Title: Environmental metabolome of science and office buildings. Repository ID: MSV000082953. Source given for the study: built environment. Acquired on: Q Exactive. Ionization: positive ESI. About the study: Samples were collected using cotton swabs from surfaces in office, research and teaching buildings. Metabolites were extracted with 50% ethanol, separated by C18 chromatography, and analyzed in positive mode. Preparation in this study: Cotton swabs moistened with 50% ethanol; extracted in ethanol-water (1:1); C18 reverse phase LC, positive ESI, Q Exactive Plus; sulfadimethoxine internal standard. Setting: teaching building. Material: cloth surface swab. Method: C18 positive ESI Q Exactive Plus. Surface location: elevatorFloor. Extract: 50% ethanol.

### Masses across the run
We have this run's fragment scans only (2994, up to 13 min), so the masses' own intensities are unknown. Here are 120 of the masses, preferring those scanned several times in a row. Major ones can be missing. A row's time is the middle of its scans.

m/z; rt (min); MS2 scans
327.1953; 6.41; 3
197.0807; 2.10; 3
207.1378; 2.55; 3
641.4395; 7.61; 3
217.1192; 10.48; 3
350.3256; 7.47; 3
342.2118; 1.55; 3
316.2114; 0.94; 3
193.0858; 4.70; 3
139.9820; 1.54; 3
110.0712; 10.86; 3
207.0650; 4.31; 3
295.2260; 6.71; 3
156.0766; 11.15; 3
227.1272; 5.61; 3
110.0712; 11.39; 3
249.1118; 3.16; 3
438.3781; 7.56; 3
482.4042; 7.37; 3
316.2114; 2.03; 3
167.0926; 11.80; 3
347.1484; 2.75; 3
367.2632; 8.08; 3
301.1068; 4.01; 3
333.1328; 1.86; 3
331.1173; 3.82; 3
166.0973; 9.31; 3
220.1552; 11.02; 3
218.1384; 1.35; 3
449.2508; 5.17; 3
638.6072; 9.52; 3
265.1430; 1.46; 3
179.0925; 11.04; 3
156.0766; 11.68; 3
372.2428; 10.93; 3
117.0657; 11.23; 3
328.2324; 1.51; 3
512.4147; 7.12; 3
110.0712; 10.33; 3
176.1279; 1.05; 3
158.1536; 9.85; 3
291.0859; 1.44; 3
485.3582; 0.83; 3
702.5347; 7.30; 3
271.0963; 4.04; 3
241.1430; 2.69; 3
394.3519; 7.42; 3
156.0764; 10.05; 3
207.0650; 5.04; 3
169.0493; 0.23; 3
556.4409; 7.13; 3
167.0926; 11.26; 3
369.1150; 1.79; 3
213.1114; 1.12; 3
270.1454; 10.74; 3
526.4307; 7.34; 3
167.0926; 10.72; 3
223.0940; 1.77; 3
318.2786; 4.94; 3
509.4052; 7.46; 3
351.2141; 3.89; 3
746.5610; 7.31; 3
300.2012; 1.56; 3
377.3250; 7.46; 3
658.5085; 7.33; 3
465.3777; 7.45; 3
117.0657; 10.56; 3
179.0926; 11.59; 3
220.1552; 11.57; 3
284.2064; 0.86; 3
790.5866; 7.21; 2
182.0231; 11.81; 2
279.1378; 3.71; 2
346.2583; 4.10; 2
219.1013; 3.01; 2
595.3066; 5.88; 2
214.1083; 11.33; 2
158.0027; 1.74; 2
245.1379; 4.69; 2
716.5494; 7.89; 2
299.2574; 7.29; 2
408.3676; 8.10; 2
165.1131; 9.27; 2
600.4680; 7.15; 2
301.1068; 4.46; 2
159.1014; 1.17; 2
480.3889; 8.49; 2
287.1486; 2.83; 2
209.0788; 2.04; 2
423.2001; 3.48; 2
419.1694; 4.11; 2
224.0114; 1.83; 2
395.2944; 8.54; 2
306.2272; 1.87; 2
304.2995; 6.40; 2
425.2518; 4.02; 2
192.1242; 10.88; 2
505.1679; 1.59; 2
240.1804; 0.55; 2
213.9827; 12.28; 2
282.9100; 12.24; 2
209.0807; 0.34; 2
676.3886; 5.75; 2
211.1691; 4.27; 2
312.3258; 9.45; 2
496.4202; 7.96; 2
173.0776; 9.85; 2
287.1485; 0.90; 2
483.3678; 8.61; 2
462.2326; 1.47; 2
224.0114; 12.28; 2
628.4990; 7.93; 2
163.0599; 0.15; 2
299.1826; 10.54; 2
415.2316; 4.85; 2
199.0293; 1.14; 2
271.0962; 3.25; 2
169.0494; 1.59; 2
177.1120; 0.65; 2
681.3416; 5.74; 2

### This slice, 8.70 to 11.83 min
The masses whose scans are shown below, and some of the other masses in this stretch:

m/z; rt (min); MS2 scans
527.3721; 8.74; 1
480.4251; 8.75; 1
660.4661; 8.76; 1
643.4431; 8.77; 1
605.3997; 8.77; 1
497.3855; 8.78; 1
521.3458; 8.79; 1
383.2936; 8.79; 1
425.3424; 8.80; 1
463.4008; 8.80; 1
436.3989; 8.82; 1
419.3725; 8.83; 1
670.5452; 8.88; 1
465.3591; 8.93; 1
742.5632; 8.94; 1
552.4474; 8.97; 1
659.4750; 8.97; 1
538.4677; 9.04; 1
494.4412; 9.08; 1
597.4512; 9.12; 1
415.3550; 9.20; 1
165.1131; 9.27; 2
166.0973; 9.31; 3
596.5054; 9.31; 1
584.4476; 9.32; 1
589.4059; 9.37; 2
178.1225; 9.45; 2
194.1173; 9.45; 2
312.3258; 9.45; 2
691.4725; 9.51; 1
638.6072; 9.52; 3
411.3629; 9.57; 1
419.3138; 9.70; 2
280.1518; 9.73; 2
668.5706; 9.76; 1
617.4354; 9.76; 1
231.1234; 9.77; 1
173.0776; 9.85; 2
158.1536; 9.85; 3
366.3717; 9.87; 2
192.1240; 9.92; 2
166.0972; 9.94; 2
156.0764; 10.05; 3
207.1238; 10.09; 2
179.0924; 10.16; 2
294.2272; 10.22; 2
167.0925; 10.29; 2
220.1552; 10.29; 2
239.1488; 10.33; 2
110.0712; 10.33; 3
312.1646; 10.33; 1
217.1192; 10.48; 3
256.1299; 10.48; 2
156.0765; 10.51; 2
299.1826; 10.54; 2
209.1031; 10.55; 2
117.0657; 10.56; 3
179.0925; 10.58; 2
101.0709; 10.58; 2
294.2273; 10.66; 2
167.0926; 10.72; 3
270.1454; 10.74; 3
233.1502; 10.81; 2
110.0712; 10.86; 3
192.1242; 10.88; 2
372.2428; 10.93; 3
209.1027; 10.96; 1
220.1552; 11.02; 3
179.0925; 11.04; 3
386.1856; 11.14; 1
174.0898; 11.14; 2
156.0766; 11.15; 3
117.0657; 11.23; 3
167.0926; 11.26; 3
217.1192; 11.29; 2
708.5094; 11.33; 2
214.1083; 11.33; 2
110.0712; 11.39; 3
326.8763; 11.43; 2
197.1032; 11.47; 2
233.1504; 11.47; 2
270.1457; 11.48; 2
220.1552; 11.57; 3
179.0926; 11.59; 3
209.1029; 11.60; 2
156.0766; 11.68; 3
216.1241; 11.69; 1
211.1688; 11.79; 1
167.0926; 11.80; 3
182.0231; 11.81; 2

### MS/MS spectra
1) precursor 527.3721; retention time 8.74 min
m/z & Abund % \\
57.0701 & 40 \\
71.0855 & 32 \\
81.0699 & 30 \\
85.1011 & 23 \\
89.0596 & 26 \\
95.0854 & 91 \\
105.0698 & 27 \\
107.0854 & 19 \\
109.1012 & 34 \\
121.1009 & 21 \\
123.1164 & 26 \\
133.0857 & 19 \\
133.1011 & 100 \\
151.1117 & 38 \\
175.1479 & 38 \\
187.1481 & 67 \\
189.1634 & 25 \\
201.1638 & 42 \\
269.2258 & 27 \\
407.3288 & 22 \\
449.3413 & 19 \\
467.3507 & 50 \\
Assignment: The ion is C33H51O5+. Likely class: Prenol lipids. A better scan would help confirm this.

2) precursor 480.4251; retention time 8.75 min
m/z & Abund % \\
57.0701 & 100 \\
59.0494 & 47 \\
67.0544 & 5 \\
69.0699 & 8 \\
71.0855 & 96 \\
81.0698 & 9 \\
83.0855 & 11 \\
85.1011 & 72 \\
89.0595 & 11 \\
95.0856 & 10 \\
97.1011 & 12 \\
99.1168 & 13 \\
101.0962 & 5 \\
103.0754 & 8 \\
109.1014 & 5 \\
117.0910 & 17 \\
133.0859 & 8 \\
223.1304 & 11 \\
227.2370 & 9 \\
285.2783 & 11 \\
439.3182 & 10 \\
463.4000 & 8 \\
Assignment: Tentatively CCCCCCCCCCCCCOCC(C)OCC(C)OCC(C)OCCOCCO or a related isomer (C26H54O6, [M+NH4]+).
Candidates for C26H54O6 [M+NH4]+, with the chance of each: CCCCCCCCCCCCCOCC(C)OCC(C)OCC(C)OCCOCCO, p=35% | CCCCCCCCCCCCCCOCC(C)OCC(C)OCCOCCOCCO, p=5% | something else, p=60%

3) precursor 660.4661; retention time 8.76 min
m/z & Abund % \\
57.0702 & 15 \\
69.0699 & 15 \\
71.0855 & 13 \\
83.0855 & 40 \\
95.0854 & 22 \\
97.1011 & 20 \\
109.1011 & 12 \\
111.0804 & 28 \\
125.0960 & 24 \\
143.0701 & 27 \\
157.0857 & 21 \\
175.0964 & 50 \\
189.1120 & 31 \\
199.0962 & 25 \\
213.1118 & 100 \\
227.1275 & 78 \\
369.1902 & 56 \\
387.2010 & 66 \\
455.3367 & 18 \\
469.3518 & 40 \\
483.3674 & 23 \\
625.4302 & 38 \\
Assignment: Best ion formula, uncertain: C35H66NO10+.

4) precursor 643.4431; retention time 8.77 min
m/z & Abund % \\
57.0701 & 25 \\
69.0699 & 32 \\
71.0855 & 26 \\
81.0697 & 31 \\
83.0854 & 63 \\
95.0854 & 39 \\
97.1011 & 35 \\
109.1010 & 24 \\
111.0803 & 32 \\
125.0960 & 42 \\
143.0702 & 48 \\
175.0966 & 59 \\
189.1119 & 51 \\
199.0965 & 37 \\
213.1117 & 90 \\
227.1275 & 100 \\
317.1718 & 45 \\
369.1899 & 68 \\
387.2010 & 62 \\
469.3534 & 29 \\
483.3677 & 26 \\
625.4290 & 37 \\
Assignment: Best ion formula, uncertain: C35H63O10+.

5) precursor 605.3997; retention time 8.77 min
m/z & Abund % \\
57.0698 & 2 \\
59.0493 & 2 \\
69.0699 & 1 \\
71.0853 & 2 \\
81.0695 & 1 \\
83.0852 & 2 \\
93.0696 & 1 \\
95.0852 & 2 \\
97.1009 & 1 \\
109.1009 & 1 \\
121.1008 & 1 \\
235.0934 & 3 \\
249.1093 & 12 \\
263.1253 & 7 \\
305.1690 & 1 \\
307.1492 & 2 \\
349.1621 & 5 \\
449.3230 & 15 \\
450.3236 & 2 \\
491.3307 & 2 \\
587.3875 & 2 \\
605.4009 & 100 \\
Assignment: Best ion formula, uncertain: C33H58NaO8+.

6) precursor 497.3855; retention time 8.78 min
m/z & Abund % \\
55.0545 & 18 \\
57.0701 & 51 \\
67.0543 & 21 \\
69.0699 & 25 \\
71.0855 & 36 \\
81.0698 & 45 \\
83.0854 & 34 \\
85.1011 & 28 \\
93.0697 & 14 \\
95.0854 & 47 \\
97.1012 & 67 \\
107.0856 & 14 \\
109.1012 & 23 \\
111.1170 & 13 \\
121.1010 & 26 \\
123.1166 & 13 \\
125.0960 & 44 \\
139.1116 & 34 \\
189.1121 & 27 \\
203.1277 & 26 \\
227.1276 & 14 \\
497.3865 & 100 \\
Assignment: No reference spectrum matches. Formula: undetermined. Low-mass fragments fit 125.0960 C8H13O+, 97.1012 C7H13+, 95.0854 C7H11+, 81.0698 C6H9+, 57.0701 C4H9+.

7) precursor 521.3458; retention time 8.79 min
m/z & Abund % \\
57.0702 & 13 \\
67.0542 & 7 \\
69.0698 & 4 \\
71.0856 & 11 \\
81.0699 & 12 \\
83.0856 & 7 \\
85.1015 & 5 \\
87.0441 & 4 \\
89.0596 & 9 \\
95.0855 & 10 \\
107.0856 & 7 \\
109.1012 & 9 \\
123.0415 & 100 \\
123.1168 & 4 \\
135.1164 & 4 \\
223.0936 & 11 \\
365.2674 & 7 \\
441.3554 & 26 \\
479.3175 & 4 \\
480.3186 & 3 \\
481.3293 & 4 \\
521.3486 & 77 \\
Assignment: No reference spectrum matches. Ranked ion formulas (unconfirmed): C28H50NaO7+, score 0.08. Low-mass fragments fit 109.1012 C8H13+, 95.0855 C7H11+, 81.0699 C6H9+, 71.0856 C5H11+, 57.0702 C4H9+.

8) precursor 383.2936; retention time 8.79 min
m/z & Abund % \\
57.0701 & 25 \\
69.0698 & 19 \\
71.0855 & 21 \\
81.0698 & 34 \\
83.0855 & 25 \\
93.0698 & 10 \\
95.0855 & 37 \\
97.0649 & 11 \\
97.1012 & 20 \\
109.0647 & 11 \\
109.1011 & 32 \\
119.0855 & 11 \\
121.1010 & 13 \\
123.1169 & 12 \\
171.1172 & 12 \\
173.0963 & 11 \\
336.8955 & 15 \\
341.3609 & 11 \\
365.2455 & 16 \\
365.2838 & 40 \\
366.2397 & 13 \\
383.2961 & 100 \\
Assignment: The ion is C26H39O2+.

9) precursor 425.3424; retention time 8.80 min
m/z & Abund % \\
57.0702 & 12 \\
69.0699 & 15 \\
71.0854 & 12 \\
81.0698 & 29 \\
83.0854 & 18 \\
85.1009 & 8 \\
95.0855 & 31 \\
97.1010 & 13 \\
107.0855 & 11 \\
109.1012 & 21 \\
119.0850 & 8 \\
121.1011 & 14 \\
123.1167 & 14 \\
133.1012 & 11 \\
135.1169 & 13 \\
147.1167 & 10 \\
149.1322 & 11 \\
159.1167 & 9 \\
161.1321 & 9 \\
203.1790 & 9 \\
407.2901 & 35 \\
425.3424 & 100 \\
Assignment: The ion is C29H45O2+. Likely class: Steroids and steroid derivatives.

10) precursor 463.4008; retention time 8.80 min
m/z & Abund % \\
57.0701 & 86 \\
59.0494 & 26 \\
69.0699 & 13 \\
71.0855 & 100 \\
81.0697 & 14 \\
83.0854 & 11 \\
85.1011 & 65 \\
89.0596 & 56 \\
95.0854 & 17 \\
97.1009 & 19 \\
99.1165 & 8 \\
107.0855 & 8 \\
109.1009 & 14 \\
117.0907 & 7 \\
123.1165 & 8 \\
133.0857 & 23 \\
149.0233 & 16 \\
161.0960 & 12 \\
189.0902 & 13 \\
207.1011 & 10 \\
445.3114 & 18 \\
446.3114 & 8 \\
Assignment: Best ion formula, uncertain: C26H55O6+.
Candidates for C26H54O6 [M+H]+, with the chance of each: CCCCCCCCCCCCCOCC(C)OCC(C)OCC(C)OCCOCCO, p=40% | something else, p=60%

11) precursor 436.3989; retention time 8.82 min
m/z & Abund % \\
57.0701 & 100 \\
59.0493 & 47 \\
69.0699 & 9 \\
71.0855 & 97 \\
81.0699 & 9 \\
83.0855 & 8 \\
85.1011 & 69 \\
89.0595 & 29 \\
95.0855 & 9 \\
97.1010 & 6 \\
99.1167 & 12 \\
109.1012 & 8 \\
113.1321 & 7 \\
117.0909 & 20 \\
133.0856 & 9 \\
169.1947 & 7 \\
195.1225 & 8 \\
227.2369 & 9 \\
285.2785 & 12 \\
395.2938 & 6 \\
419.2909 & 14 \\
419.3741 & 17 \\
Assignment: Tentatively CCCCCCCCCCCCOCC(C)OCC(C)OCC(C)OCC(C)O or a related isomer (C24H50O5, [M+NH4]+). Likely class: Organooxygen compounds.

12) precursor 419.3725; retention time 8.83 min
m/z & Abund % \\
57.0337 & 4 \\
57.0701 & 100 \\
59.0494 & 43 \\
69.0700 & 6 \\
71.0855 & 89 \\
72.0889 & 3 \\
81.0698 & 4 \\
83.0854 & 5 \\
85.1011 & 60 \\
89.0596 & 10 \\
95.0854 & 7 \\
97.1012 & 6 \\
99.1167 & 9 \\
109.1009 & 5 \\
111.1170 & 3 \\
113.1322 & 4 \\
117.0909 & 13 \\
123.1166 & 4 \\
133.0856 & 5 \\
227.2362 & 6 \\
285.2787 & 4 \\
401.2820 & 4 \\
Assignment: Elutes with scan 11, and together they fit one molecule, C24H50O5, as [M+NH4]+ there and [M+H]+ here. Tentatively CCCCCCCCCCCCOCC(C)OCC(C)OCC(C)OCC(C)O or a related isomer (C24H50O5, [M+H]+). Likely class: Organooxygen compounds.

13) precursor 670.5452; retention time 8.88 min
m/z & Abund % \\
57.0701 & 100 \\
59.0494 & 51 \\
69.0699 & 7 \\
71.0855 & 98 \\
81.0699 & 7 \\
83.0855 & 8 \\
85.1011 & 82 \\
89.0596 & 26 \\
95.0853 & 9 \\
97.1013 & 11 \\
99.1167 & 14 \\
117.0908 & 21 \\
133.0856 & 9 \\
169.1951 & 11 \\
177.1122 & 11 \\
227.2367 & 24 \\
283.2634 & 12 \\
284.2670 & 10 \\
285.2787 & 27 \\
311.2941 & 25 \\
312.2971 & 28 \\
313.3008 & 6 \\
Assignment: Likely formula C35H72O10 ([M+NH4]+, ion C35H76NO10+).
Candidates for C35H72O10 [M+NH4]+, with the chance of each: CCCCCCCCCCCCOCC(C)OCC(C)OCC(C)OCC(C)OCC(C)OCCOCCOCCOCCO, p=49% | something else, p=51%

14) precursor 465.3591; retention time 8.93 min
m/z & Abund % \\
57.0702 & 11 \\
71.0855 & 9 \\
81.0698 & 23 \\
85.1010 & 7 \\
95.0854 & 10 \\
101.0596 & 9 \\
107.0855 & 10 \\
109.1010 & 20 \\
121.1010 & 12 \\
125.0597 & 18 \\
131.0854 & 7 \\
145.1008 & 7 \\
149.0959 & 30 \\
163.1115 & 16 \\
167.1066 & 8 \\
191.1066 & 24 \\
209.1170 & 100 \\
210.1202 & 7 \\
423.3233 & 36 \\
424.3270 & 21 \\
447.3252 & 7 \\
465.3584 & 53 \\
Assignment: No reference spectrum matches. Formula: undetermined. Low-mass fragments fit 163.1115 C11H15O+, 149.0959 C10H13O+, 125.0597 C7H9O2+, 109.1010 C8H13+, 81.0698 C6H9+.

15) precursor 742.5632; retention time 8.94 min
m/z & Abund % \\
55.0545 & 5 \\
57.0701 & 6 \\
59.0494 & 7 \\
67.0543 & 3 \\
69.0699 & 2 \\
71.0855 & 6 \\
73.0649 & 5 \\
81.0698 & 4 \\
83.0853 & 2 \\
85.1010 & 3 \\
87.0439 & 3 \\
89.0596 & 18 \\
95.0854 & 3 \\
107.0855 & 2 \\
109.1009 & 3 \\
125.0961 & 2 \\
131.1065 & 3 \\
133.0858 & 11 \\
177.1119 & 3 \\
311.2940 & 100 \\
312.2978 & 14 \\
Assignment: Tentatively CCCCCCCCCCCCCCCCCC(=O)OCCOCCOCCOCCOCCOCCOCCOCCOCCOCCO or a related isomer (C38H76O12, [M+NH4]+). Likely class: Fatty Acyls.

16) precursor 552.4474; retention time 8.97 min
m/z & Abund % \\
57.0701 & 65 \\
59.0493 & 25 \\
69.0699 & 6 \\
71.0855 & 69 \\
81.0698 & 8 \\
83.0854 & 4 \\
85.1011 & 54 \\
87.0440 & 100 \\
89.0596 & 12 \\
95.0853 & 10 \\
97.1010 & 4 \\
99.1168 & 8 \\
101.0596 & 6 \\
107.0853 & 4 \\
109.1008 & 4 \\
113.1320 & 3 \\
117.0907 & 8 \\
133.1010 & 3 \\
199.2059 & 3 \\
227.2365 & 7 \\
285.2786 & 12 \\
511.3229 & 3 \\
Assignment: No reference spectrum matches. Formula: undetermined. Low-mass fragments fit 87.0440 C4H7O2+, 85.1011 C6H13+, 71.0855 C5H11+, 59.0493 C3H7O+, 57.0701 C4H9+.

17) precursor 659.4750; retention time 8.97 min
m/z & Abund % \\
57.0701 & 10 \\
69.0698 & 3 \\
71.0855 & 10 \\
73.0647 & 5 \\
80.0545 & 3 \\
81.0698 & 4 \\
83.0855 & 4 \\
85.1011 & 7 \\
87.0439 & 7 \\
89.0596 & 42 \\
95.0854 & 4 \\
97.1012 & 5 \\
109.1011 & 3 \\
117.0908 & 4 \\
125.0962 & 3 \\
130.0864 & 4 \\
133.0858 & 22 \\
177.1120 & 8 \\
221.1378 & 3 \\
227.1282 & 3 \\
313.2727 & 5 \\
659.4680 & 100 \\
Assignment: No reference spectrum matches. Ranked ion formulas (unconfirmed): C35H68N2O7P+, score 0.09. Low-mass fragments fit 133.0858 C6H13O3+, 89.0596 C4H9O2+, 87.0439 C4H7O2+, 71.0855 C5H11+, 57.0701 C4H9+. Commonly read as 133.0858 (polyethylene glycol unit), 89.0596 (polyethylene glycol unit), though other structures fit.

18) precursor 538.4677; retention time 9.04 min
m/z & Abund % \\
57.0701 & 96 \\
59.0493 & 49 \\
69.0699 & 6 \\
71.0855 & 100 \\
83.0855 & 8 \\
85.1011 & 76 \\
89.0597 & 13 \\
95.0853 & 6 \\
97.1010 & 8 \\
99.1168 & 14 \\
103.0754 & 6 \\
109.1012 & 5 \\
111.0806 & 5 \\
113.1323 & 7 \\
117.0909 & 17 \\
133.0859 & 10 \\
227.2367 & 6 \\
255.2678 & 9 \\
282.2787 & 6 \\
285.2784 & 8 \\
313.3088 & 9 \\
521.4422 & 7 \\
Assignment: Likely formula C29H60O7 ([M+NH4]+, ion C29H64NO7+). Likely class: Organooxygen compounds.
Candidates for C29H60O7 [M+NH4]+, with the chance of each: CCCCCCCCCCCCCOCC(C)OCC(C)OCC(C)OCC(C)OCCOCCO, p=25% | CCCCCCCCCCCCCCOCC(C)OCC(C)OCC(C)OCCOCCOCCO, p=4% | CCCCCCCCCCCCCCCOCC(C)OCC(C)OCCOCCOCCOCCO, p=3% | something else, p=68%

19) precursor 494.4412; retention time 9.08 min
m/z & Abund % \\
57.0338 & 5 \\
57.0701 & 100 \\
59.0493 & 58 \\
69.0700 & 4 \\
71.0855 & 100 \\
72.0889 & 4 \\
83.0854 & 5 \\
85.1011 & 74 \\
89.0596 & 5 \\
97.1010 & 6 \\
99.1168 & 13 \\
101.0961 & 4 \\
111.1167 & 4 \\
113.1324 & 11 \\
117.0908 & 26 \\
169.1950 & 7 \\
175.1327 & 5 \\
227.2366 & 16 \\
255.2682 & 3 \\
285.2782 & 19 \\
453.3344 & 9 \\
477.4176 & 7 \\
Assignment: Likely formula C27H56O6 ([M+NH4]+, ion C27H60NO6+). Likely class: Organooxygen compounds.
Candidates for C27H56O6 [M+NH4]+, with the chance of each: CCCCCCCCCCCCOCC(C)OCC(C)OCC(C)OCC(C)OCC(C)O (in silico), p=19% | CCCCCCCCCCCCOC(C)COC(C)COC(C)COC(C)COC(C)CO, p=12% | something else, p=69%

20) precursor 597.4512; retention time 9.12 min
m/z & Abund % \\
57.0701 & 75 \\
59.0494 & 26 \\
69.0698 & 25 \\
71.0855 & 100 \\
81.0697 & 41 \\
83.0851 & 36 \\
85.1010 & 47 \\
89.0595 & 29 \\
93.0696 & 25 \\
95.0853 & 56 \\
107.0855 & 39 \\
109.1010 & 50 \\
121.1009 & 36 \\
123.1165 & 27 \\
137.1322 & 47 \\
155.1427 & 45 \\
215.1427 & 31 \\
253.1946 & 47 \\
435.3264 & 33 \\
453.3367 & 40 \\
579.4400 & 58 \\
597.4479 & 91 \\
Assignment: The ion is C38H61O5+.

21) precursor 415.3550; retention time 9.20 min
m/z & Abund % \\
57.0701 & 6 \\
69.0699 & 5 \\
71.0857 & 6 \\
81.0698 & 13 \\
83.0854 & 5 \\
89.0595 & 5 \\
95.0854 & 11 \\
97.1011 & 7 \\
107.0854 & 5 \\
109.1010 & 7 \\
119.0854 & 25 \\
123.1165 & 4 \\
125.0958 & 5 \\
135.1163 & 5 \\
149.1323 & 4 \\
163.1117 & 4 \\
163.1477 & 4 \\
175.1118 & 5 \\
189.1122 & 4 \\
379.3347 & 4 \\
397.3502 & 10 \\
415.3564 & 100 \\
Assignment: Likely formula C28H46O2 ([M+H]+, ion C28H47O2+). Likely class: Steroids and steroid derivatives.
Candidates for C28H46O2 [M+H]+, with the chance of each: 7-Ketocampesterol, CC(C)C(C)CCC(C)C1CCC2C3C(=O)C=C4CC(O)CCC4(C)C3CCC12C, p=12% | CC(C)C(C)CCC(C)C1CCC2C3C(C=O)=C4CC(O)CCC4(C)C3CCC12C, p=10% | 5a-Campestan-3,6-dion, CC(C)C(C)CCC(C)C1CCC2C3CC(=O)C4CC(=O)CCC4(C)C3CCC12C, p=4% | CCC(CCCC1CCC2C3C(=O)C=C4CC(O)CCC4(C)C3CCC12C)C(C)C, p=4% | CC(CCCC(C)(C)C)C1CCC2C3C(=O)C=C4CC(O)CCC4(C)C3CCC12C, p=3% | something else, p=67%

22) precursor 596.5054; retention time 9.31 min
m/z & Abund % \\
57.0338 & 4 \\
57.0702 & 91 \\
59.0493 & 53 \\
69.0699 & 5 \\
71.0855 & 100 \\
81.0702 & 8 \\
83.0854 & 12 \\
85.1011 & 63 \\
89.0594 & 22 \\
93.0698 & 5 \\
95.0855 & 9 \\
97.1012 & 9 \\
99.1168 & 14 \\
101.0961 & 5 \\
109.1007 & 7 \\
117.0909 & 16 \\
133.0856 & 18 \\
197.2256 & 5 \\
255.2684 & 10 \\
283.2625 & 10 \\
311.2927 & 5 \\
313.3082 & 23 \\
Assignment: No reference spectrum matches. Formula: undetermined. Low-mass fragments fit 89.0594 C4H9O2+, 85.1011 C6H13+, 71.0855 C5H11+, 59.0493 C3H7O+, 57.0702 C4H9+. Commonly read as 89.0594 (polyethylene glycol unit), though other structures fit.

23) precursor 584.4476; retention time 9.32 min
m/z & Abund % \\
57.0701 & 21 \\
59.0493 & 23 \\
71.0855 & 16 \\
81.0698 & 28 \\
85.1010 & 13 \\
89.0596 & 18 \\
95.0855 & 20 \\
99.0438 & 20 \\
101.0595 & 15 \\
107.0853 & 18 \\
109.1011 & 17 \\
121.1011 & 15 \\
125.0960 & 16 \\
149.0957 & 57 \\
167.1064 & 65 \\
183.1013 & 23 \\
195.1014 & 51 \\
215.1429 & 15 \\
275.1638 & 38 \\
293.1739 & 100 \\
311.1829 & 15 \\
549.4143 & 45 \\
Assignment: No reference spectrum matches. Formula: undetermined. Low-mass fragments fit 149.0957 C10H13O+, 95.0855 C7H11+, 81.0698 C6H9+, 59.0493 C3H7O+, 57.0701 C4H9+.

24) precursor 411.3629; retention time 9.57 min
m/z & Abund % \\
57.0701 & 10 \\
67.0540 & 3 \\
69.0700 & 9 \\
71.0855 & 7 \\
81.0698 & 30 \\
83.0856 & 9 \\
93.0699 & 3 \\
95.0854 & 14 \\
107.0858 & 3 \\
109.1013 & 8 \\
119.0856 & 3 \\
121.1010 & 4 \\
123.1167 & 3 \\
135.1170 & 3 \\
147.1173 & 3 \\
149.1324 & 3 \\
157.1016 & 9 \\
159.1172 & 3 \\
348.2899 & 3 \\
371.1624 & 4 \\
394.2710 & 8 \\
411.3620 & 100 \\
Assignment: Best ion formula, uncertain: C29H47O+.
Candidates for C29H46O [M+H]+, with the chance of each: 4,4-Dimethylcholesta-8,14,24-trienol, CC(C)=CCCC(C)C1CC=C2C3=C(CCC21C)C1(C)CCC(O)C(C)(C)C1CC3, p=24% | CCC(C=CC(C)C1CCC2C3CC(=O)C45CC4CCC5(C)C3CCC12C)C(C)C, p=5% | CCCC(C)=CCCC(C)C1CC=C2C3=C(CCC21C)C1(C)CCC(O)CC1CC3, p=3% | something else, p=68%

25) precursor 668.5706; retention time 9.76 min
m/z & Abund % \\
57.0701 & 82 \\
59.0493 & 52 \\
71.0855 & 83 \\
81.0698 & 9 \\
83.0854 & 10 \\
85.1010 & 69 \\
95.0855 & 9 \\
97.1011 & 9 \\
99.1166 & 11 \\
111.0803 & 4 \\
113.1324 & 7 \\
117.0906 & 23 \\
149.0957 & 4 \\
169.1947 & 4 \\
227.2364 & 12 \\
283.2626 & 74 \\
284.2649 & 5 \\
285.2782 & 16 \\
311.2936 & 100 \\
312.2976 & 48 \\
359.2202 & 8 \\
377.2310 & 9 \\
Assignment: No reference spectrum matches. Formula: undetermined. Low-mass fragments fit 117.0906 C6H13O2+, 85.1010 C6H13+, 71.0855 C5H11+, 59.0493 C3H7O+, 57.0701 C4H9+.

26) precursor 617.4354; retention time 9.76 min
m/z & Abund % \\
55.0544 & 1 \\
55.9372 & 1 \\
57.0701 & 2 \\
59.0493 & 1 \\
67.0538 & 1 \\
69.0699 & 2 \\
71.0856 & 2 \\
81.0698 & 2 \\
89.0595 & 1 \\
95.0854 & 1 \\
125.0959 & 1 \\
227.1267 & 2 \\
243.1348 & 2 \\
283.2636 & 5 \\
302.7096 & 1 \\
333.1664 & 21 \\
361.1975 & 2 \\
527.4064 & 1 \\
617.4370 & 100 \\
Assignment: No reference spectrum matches. Ranked ion formulas (unconfirmed): C32H61N2O9+, score 0.11. Low-mass fragments fit 95.0854 C7H11+, 81.0698 C6H9+, 71.0856 C5H11+, 69.0699 C5H9+, 57.0701 C4H9+.

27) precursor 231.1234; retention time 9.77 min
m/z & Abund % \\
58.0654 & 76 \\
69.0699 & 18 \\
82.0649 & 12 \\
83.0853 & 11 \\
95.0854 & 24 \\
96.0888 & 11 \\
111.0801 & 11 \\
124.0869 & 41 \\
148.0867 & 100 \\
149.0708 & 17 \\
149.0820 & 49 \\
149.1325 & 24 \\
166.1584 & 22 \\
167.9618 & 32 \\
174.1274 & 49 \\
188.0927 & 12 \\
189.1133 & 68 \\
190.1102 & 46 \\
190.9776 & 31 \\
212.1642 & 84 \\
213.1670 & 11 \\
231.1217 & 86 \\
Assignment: Best ion formula, uncertain: C12H15N4O+. The call may need more than this one scan.

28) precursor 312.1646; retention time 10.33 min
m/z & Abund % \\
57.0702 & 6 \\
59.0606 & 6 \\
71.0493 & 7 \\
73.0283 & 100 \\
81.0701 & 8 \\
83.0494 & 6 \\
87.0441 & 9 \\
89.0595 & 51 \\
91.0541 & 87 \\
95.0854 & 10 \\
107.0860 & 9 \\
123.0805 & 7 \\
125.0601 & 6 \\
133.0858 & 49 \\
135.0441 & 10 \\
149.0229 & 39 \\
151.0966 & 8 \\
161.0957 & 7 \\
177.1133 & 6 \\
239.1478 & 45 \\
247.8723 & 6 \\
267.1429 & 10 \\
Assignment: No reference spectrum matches. Ranked ion formulas (unconfirmed): C12H26NO8+, score 0.87. If right, neutral C12H22O8, [M+NH4]+. Low-mass fragments fit 133.0858 C6H13O3+, 95.0854 C7H11+, 91.0541 C7H7+, 89.0595 C4H9O2+, 73.0283 C3H5O2+. Commonly read as 133.0858 (polyethylene glycol unit), 91.0541 (benzyl or tropylium), 89.0595 (polyethylene glycol unit), though other structures fit.

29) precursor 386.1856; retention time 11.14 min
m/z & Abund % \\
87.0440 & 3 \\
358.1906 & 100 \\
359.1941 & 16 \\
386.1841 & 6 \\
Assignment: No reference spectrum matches. Ranked ion formulas (unconfirmed): C24H24N3O2+, score 0.52. If right, neutral C24H23N3O2, [M+H]+. Precursor loses CO to 358.1906.

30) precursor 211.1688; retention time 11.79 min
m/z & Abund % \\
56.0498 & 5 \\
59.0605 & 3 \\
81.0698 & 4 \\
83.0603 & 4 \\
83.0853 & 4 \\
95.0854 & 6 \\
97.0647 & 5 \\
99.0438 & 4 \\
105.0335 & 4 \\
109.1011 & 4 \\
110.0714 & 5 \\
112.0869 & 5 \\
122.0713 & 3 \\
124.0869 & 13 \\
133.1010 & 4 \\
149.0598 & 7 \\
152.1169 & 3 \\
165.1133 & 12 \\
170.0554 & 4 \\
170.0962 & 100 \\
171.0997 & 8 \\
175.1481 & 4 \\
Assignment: Likely formula C13H22O2 ([M+H]+, ion C13H23O2+). Some main peaks are unassigned, so the spectrum may be mixed.

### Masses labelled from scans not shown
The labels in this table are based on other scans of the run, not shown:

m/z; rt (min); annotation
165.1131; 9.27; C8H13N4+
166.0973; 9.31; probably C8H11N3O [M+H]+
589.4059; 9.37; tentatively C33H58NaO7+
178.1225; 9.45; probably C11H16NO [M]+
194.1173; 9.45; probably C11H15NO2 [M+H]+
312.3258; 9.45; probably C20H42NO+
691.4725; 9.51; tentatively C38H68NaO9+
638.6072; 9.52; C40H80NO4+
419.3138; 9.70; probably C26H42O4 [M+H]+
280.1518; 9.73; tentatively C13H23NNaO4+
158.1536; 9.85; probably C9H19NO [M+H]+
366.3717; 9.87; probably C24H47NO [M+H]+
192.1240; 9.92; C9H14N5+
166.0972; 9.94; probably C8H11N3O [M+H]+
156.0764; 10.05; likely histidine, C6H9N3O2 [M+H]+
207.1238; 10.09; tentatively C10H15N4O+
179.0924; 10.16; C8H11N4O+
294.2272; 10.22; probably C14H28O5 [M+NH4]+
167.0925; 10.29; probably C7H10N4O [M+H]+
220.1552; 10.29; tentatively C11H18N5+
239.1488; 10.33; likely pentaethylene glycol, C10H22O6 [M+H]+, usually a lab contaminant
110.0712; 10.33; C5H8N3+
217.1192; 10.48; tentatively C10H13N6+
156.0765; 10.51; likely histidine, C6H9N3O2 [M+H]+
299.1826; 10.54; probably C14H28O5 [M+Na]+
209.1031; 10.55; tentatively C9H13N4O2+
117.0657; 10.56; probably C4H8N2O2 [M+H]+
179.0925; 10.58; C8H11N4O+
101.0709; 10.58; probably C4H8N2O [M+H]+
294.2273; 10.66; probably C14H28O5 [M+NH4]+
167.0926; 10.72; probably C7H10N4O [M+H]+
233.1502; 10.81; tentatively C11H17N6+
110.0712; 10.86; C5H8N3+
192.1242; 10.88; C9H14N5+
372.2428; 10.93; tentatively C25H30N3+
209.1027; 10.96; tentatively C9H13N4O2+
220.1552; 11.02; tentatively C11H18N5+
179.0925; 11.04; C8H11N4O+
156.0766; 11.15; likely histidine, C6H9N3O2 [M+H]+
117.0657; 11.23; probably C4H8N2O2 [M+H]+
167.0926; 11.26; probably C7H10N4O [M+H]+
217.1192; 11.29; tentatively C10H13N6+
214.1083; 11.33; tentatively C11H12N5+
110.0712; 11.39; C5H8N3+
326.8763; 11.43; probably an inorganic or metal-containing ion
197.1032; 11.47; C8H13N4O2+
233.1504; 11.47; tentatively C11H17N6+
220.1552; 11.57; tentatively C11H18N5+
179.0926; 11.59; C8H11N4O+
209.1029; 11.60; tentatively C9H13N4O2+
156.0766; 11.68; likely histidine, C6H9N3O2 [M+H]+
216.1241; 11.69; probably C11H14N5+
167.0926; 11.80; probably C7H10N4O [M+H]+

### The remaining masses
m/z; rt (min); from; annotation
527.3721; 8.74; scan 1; probably C33H51O5+
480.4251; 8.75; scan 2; tentatively CCCCCCCCCCCCCOCC(C)OCC(C)OCC(C)OCCOCCO or an isomer, C26H54O6 [M+NH4]+, usually a lab contaminant
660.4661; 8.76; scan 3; tentatively C35H66NO10+
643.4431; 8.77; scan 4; tentatively C35H63O10+
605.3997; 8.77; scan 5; tentatively C33H58NaO8+
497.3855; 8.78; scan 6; no label
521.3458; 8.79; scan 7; no label
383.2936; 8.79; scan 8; C26H39O2+
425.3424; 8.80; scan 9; C29H45O2+
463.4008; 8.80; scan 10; tentatively C26H55O6+
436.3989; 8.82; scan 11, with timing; probably [M+NH4]+ of the molecule that gives 419.3725 (tentatively CCCCCCCCCCCCOCC(C)OCC(C)OCC(C)OCC(C)O or an isomer), usually a lab contaminant
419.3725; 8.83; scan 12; tentatively CCCCCCCCCCCCOCC(C)OCC(C)OCC(C)OCC(C)O or an isomer, C24H50O5 [M+H]+, usually a lab contaminant
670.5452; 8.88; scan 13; probably C35H72O10 [M+NH4]+
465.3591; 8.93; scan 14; no label
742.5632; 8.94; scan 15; tentatively CCCCCCCCCCCCCCCCCC(=O)OCCOCCOCCOCCOCCOCCOCCOCCOCCOCCO or an isomer, C38H76O12 [M+NH4]+, usually a lab contaminant
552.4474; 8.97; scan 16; no label
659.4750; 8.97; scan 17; no label
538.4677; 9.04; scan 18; probably C29H60O7 [M+NH4]+
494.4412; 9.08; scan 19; probably C27H56O6 [M+NH4]+
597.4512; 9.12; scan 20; C38H61O5+
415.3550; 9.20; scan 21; probably C28H46O2 [M+H]+
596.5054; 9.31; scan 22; no label
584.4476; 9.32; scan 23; no label
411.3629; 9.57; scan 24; tentatively C29H47O+
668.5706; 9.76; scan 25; no label
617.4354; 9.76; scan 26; no label
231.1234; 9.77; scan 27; tentatively C12H15N4O+
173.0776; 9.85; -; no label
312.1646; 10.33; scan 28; no label
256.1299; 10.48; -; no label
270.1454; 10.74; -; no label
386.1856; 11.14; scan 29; no label
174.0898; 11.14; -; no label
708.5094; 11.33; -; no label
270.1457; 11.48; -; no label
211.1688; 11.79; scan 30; probably C13H22O2 [M+H]+ (the spectrum may be mixed)
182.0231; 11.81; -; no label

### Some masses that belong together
- At 8.83 min, 2 masses probably come from one molecule, tentatively CCCCCCCCCCCCOCC(C)OCC(C)OCC(C)OCC(C)O or an isomer (C24H50O5), usually a lab contaminant: 419.3725 [M+H]+ and 436.3989 [M+NH4]+.